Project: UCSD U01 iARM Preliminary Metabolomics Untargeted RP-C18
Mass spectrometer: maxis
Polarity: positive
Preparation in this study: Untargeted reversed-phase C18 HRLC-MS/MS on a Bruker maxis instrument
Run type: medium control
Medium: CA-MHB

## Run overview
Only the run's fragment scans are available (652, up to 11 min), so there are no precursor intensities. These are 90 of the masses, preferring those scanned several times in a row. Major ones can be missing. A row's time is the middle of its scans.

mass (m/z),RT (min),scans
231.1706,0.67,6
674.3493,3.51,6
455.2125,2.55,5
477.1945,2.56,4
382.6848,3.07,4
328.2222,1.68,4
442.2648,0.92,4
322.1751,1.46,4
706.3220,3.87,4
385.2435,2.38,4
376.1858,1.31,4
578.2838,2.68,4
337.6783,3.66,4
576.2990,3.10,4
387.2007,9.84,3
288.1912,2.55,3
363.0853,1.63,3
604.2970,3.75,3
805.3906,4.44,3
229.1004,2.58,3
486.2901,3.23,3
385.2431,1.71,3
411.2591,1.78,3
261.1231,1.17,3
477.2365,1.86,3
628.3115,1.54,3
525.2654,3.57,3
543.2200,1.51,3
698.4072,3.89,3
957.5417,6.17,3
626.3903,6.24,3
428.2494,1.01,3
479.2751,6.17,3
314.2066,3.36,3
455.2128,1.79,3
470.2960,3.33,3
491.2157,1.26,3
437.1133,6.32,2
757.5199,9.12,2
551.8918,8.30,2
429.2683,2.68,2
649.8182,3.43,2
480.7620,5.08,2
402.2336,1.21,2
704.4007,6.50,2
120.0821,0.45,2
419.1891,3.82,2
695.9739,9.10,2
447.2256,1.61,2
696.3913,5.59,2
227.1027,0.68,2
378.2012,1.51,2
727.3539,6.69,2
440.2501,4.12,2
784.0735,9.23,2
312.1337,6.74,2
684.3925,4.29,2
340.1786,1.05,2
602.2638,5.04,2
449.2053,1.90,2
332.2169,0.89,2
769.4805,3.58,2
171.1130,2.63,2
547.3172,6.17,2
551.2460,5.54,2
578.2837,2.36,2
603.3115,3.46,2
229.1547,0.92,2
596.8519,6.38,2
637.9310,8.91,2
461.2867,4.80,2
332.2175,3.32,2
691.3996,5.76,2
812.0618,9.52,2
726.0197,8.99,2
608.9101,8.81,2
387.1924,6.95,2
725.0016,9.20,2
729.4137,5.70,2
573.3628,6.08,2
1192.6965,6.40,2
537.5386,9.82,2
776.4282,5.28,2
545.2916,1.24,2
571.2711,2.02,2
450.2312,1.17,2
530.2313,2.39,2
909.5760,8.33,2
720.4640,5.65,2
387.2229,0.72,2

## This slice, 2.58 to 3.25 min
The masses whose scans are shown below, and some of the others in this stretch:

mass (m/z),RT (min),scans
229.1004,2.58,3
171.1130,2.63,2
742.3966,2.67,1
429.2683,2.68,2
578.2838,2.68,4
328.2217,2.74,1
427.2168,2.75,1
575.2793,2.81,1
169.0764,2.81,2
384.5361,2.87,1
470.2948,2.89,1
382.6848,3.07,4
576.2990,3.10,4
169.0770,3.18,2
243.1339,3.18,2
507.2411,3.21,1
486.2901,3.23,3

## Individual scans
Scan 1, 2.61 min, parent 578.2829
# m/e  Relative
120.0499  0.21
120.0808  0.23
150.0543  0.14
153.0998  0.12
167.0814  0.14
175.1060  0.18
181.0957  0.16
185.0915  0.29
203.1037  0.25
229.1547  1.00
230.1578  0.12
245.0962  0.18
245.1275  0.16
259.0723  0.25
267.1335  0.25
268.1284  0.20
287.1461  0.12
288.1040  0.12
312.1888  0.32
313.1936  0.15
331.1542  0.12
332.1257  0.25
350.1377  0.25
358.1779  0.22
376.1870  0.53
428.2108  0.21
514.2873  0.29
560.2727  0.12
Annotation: Ion C24H44N5O9S+, likely [M+H]+ of C24H43N5O9S; structure open.
Peaks: 560.2727 C24H42N5O8S+ (H2O lost); 229.1547 C11H21N2O3+; 203.1037 C8H15N2O4+; 167.0814 C8H11N2O2+; 120.0808 C8H10N+; 120.0499 C4H10NOS+

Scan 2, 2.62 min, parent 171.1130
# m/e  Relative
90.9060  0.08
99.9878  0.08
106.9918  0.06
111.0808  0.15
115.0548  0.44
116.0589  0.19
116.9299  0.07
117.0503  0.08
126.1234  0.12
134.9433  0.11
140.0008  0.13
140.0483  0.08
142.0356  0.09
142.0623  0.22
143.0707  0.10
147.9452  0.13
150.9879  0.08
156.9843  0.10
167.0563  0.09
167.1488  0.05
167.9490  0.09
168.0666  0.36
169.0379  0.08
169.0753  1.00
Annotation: Tentative composition C8H15N2O2+. Some main peaks are unassigned, so the spectrum may be mixed.

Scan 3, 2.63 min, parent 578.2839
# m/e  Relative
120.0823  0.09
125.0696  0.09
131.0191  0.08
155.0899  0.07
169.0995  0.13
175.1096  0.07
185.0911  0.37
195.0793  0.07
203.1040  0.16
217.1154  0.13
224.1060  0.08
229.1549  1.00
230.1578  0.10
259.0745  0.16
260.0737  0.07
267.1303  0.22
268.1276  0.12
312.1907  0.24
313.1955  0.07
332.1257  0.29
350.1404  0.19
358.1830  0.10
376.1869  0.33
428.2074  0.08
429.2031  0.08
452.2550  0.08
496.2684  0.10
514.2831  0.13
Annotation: Ion C24H44N5O9S+, likely [M+H]+ of C24H43N5O9S; structure open.
Peaks: 350.1404 C13H24N3O6S+; 229.1549 C11H21N2O3+; 203.1040 C8H15N2O4+; 175.1096 C7H15N2O3+; 169.0995 C8H13N2O2+; 155.0899 C9H15S+; 120.0823 C8H10N+

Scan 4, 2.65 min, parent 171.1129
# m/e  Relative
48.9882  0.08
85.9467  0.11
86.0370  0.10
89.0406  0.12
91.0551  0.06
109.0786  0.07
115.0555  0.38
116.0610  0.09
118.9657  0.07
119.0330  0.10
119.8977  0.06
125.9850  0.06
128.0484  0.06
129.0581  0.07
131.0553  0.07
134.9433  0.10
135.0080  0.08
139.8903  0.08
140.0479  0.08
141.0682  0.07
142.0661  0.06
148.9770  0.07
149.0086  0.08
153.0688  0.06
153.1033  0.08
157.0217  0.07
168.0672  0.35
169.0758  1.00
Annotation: Composition C8H15N2O2+; not identified further. May be an in-source fragment. Some main peaks are unassigned, so the spectrum may be mixed.

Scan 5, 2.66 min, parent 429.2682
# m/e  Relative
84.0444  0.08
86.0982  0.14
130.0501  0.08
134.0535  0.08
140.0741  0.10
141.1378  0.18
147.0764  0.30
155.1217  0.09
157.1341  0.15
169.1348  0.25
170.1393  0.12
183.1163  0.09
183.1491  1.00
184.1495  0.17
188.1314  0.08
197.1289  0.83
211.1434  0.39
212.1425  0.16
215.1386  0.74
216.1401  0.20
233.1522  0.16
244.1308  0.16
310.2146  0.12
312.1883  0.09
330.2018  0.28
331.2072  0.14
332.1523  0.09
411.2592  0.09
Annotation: Composition C20H37N4O6+; not identified further. Likely class: Polypeptides.
Peaks: 411.2592 C20H35N4O5+ (H2O lost); 330.2018 C15H28N3O5+ (C5H9NO lost); 310.2146 C16H28N3O3+; 244.1308 C10H18N3O4+; 215.1386 C10H19N2O3+; 211.1434 C11H19N2O2+; 197.1289 C10H17N2O2+; 183.1491 C10H19N2O+; 183.1163 C14H15+; 169.1348 C9H17N2O+; 157.1341 C8H17N2O+; 147.0764 C5H11N2O3+; 141.1378 C8H17N2+; 130.0501 C5H8NO3+; 86.0982 C5H12N+; 84.0444 C4H6NO+

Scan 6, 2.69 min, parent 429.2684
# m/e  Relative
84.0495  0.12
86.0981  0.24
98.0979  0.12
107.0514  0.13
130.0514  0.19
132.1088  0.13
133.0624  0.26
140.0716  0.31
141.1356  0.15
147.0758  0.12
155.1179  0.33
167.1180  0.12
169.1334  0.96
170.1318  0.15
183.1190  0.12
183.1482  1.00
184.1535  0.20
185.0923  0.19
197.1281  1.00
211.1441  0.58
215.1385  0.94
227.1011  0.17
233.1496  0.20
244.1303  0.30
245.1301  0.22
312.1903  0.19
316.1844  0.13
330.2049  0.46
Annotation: Composition C20H37N4O6+; not identified further. Likely class: Polypeptides. This scan alone may not settle the call.
Peaks: 330.2049 C15H28N3O5+ (C5H9NO lost); 316.1844 C14H26N3O5+; 312.1903 C15H26N3O4+; 244.1303 C10H18N3O4+; 233.1496 C10H21N2O4+; 215.1385 C10H19N2O3+; 211.1441 C11H19N2O2+; 197.1281 C10H17N2O2+; 185.0923 C8H13N2O3+; 183.1482 C10H19N2O+; 183.1190 C14H15+; 169.1334 C9H17N2O+; 167.1180 C9H15N2O+; 155.1179 C8H15N2O+; 147.0758 C5H11N2O3+; 140.0716 C7H10NO2+; 133.0624 C4H9N2O3+; 130.0514 C5H8NO3+; 98.0979 C6H12N+; 86.0981 C5H12N+

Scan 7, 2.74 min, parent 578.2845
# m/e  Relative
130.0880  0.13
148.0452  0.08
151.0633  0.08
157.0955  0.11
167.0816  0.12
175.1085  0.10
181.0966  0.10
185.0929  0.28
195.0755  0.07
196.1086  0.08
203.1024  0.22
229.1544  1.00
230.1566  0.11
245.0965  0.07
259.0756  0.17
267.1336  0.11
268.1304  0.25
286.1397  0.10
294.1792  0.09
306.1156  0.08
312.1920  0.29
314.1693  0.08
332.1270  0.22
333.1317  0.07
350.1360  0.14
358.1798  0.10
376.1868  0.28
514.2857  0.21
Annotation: Ion C24H44N5O9S+, likely [M+H]+ of C24H43N5O9S; structure open.
Peaks: 229.1544 C11H21N2O3+; 203.1024 C8H15N2O4+; 196.1086 C9H14N3O2+; 185.0929 C8H13N2O3+; 175.1085 C7H15N2O3+; 167.0816 C8H11N2O2+; 130.0880 C6H12NO2+

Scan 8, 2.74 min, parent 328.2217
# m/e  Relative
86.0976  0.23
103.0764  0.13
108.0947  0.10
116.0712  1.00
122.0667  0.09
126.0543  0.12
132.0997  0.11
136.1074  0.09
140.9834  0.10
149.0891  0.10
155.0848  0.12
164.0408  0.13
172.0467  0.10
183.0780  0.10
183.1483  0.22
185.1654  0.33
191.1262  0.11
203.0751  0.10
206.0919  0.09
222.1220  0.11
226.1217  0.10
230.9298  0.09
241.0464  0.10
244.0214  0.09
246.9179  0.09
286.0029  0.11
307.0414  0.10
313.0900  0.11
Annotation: Tentative composition C16H30N3O4+.
Ranked candidates for C16H29N3O4 [M+H]+: Ile-Val-Pro, CCC(C)C(N)C(=O)NC(C(=O)N1CCCC1C(=O)O)C(C)C, p=0.18; Leu-Val-Pro, CC(C)CC(N)C(=O)NC(C(=O)N1CCCC1C(=O)O)C(C)C, p=0.12; Val-Leu-Pro, CC(C)CC(NC(=O)C(N)C(C)C)C(=O)N1CCCC1C(=O)O, p=0.10; Val-Ile-Pro, CCC(C)C(NC(=O)C(N)C(C)C)C(=O)N1CCCC1C(=O)O, p=0.07; something else, p=0.53
Peaks: 185.1654 C10H21N2O+; 183.1483 C10H19N2O+; 183.0780 C8H11N2O3+; 155.0848 C12H11+; 136.1074 C4H14N3O2+; 126.0543 C6H8NO2+; 116.0712 C5H10NO2+; 103.0764 C5H11O2+; 86.0976 C5H12N+

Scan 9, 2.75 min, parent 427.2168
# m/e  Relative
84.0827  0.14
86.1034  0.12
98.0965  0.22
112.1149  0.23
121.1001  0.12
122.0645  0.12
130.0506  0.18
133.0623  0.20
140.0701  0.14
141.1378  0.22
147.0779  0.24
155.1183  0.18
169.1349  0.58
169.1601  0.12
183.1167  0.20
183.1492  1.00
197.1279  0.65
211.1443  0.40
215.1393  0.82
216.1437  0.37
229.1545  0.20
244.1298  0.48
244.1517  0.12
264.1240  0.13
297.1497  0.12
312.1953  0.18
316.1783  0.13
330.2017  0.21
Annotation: Tentative composition C19H31N4O7+. This scan alone may not settle the call.
Peaks: 330.2017 C15H28N3O5+ (C4H3NO2 lost); 316.1783 C15H26NO6+; 264.1240 C14H18NO4+; 244.1298 C10H18N3O4+; 229.1545 C11H21N2O3+; 215.1393 C10H19N2O3+; 211.1443 C11H19N2O2+; 197.1279 C10H17N2O2+; 183.1492 C10H19N2O+; 183.1167 C14H15+; 169.1601 C11H21O+; 169.1349 C9H17N2O+; 155.1183 C8H15N2O+; 147.0779 C5H11N2O3+; 141.1378 C8H17N2+; 140.0701 C7H10NO2+; 133.0623 C4H9N2O3+; 130.0506 C5H8NO3+; 121.1001 C9H13+; 98.0965 C6H12N+; 84.0827 C5H10N+

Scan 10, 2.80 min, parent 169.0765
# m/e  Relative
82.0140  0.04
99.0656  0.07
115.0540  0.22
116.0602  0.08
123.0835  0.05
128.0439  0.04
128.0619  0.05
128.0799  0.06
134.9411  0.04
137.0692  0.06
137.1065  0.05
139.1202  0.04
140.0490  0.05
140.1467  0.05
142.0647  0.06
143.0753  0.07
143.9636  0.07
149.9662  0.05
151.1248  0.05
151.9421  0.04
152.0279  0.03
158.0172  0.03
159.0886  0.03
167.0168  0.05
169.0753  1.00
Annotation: Ion C11H9N2+, likely [M+H]+ of C11H8N2; structure open.

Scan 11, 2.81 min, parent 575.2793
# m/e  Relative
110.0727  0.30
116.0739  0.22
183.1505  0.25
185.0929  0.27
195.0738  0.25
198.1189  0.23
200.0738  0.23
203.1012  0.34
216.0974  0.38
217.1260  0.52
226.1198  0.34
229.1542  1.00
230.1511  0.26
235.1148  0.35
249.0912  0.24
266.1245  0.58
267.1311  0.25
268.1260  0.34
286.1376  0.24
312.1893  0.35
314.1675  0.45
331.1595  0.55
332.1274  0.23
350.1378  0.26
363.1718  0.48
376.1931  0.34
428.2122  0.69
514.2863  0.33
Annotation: Tentatively NC(=O)CCC(NC(=O)C1CCCN1C(=O)C1CCCN1C(=O)C(N)Cc1ccccc1)C(=O)NC(CO)C(=O)O or a related isomer (C27H38N6O8, [M+H]+). Likely class: Polypeptides. This scan alone may not settle the call.
Peaks: 376.1931 C24H26NO3+; 332.1274 C16H18N3O5+; 268.1260 C7H18N5O6+; 267.1311 C8H19N4O6+; 230.1511 C10H20N3O3+; 229.1542 C11H21N2O3+; 226.1198 C10H16N3O3+; 195.0738 C4H11N4O5+; 185.0929 C8H13N2O3+; 183.1505 C10H19N2O+; 110.0727 C5H8N3+

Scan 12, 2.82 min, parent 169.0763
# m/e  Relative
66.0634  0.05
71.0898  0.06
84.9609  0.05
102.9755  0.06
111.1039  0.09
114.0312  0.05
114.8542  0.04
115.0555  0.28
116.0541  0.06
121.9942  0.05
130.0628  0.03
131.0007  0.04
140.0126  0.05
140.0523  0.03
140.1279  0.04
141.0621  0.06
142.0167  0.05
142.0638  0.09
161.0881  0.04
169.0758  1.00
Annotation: Ion C11H9N2+, likely [M+H]+ of C11H8N2; structure open.

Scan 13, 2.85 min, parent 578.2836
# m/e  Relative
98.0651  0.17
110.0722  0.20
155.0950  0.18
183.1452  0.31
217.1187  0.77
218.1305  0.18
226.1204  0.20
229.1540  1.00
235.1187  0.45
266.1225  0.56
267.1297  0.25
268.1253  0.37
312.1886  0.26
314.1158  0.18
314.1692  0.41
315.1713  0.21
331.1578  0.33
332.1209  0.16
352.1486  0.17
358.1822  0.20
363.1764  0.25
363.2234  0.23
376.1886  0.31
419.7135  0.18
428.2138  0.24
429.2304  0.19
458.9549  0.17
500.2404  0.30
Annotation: Ion C24H44N5O9S+, likely [M+H]+ of C24H43N5O9S; structure open. This scan alone may not settle the call.
Peaks: 500.2404 C18H38N5O9S+ (C6H6 lost); 363.1764 C15H27N2O8+; 229.1540 C11H21N2O3+; 217.1187 C9H17N2O4+; 110.0722 C5H8N3+

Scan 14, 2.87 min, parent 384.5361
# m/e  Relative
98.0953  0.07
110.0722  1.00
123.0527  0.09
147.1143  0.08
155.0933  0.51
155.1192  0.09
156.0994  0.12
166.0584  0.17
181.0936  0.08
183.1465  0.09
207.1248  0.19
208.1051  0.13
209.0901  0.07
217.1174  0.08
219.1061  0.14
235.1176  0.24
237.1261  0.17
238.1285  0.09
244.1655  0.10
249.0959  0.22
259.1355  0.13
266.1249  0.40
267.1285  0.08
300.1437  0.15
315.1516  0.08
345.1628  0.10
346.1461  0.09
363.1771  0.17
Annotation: Fragments with one fitting formula: 98.0953 C6H12N+.

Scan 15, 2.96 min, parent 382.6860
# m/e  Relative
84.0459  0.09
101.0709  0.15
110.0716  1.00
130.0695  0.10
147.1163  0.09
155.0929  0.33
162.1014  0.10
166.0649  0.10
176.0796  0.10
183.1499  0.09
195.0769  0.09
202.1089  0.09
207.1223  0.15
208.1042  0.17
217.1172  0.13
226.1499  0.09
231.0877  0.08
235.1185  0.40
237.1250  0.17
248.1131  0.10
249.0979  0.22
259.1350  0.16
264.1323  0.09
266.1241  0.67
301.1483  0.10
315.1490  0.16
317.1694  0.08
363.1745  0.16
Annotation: Fragments with one fitting formula: 101.0709 C4H9N2O+, 84.0459 C4H6NO+.

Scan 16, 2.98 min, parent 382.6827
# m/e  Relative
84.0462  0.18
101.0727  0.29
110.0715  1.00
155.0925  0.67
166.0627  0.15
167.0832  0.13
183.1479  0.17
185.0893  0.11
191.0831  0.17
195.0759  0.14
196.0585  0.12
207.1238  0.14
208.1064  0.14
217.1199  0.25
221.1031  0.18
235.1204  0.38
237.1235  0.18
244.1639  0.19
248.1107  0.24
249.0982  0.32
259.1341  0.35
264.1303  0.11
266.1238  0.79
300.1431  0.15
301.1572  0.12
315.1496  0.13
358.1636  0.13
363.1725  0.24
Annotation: Fragments with one fitting formula: 101.0727 C4H9N2O+, 84.0462 C4H6NO+. Commonly read as 84.0462 (glutamate or glutamine fragment), though other structures fit.

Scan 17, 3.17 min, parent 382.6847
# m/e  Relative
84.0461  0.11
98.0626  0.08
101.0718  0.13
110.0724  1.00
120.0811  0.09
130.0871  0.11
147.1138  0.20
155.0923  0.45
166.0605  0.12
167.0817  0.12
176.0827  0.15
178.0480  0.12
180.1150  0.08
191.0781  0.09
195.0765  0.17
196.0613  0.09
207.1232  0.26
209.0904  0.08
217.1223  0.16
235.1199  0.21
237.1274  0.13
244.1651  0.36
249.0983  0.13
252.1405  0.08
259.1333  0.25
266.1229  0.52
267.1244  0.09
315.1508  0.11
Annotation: Fragments with one fitting formula: 101.0718 C4H9N2O+, 84.0461 C4H6NO+.

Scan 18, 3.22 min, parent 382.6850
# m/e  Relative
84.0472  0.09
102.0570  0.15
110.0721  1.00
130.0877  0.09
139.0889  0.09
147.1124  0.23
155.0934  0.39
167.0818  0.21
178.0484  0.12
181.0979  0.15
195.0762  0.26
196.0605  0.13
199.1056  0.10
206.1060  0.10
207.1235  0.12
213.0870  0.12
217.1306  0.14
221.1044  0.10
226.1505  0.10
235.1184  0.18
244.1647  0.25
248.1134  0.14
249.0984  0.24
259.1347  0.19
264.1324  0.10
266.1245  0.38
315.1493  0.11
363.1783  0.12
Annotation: Fragments with one fitting formula: 139.0889 C7H11N2O+, 102.0570 C4H8NO2+.

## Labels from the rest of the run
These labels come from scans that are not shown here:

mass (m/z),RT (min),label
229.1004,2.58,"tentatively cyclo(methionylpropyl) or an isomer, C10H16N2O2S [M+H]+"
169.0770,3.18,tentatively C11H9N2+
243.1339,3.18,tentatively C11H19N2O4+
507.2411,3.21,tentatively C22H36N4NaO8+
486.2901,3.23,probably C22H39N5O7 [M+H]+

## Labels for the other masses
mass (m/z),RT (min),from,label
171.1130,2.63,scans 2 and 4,tentatively C8H15N2O2+ (the spectrum may be mixed)
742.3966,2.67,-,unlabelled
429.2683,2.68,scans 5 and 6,C20H37N4O6+
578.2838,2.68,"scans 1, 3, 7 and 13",probably C24H43N5O9S [M+H]+
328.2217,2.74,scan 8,tentatively C16H30N3O4+
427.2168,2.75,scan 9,tentatively C19H31N4O7+
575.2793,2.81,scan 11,"tentatively NC(=O)CCC(NC(=O)C1CCCN1C(=O)C1CCCN1C(=O)C(N)Cc1ccccc1)C(=O)NC(CO)C(=O)O or an isomer, C27H38N6O8 [M+H]+"
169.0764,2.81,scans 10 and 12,probably C11H8N2 [M+H]+
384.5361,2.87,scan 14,unlabelled
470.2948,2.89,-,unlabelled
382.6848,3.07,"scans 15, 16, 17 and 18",unlabelled
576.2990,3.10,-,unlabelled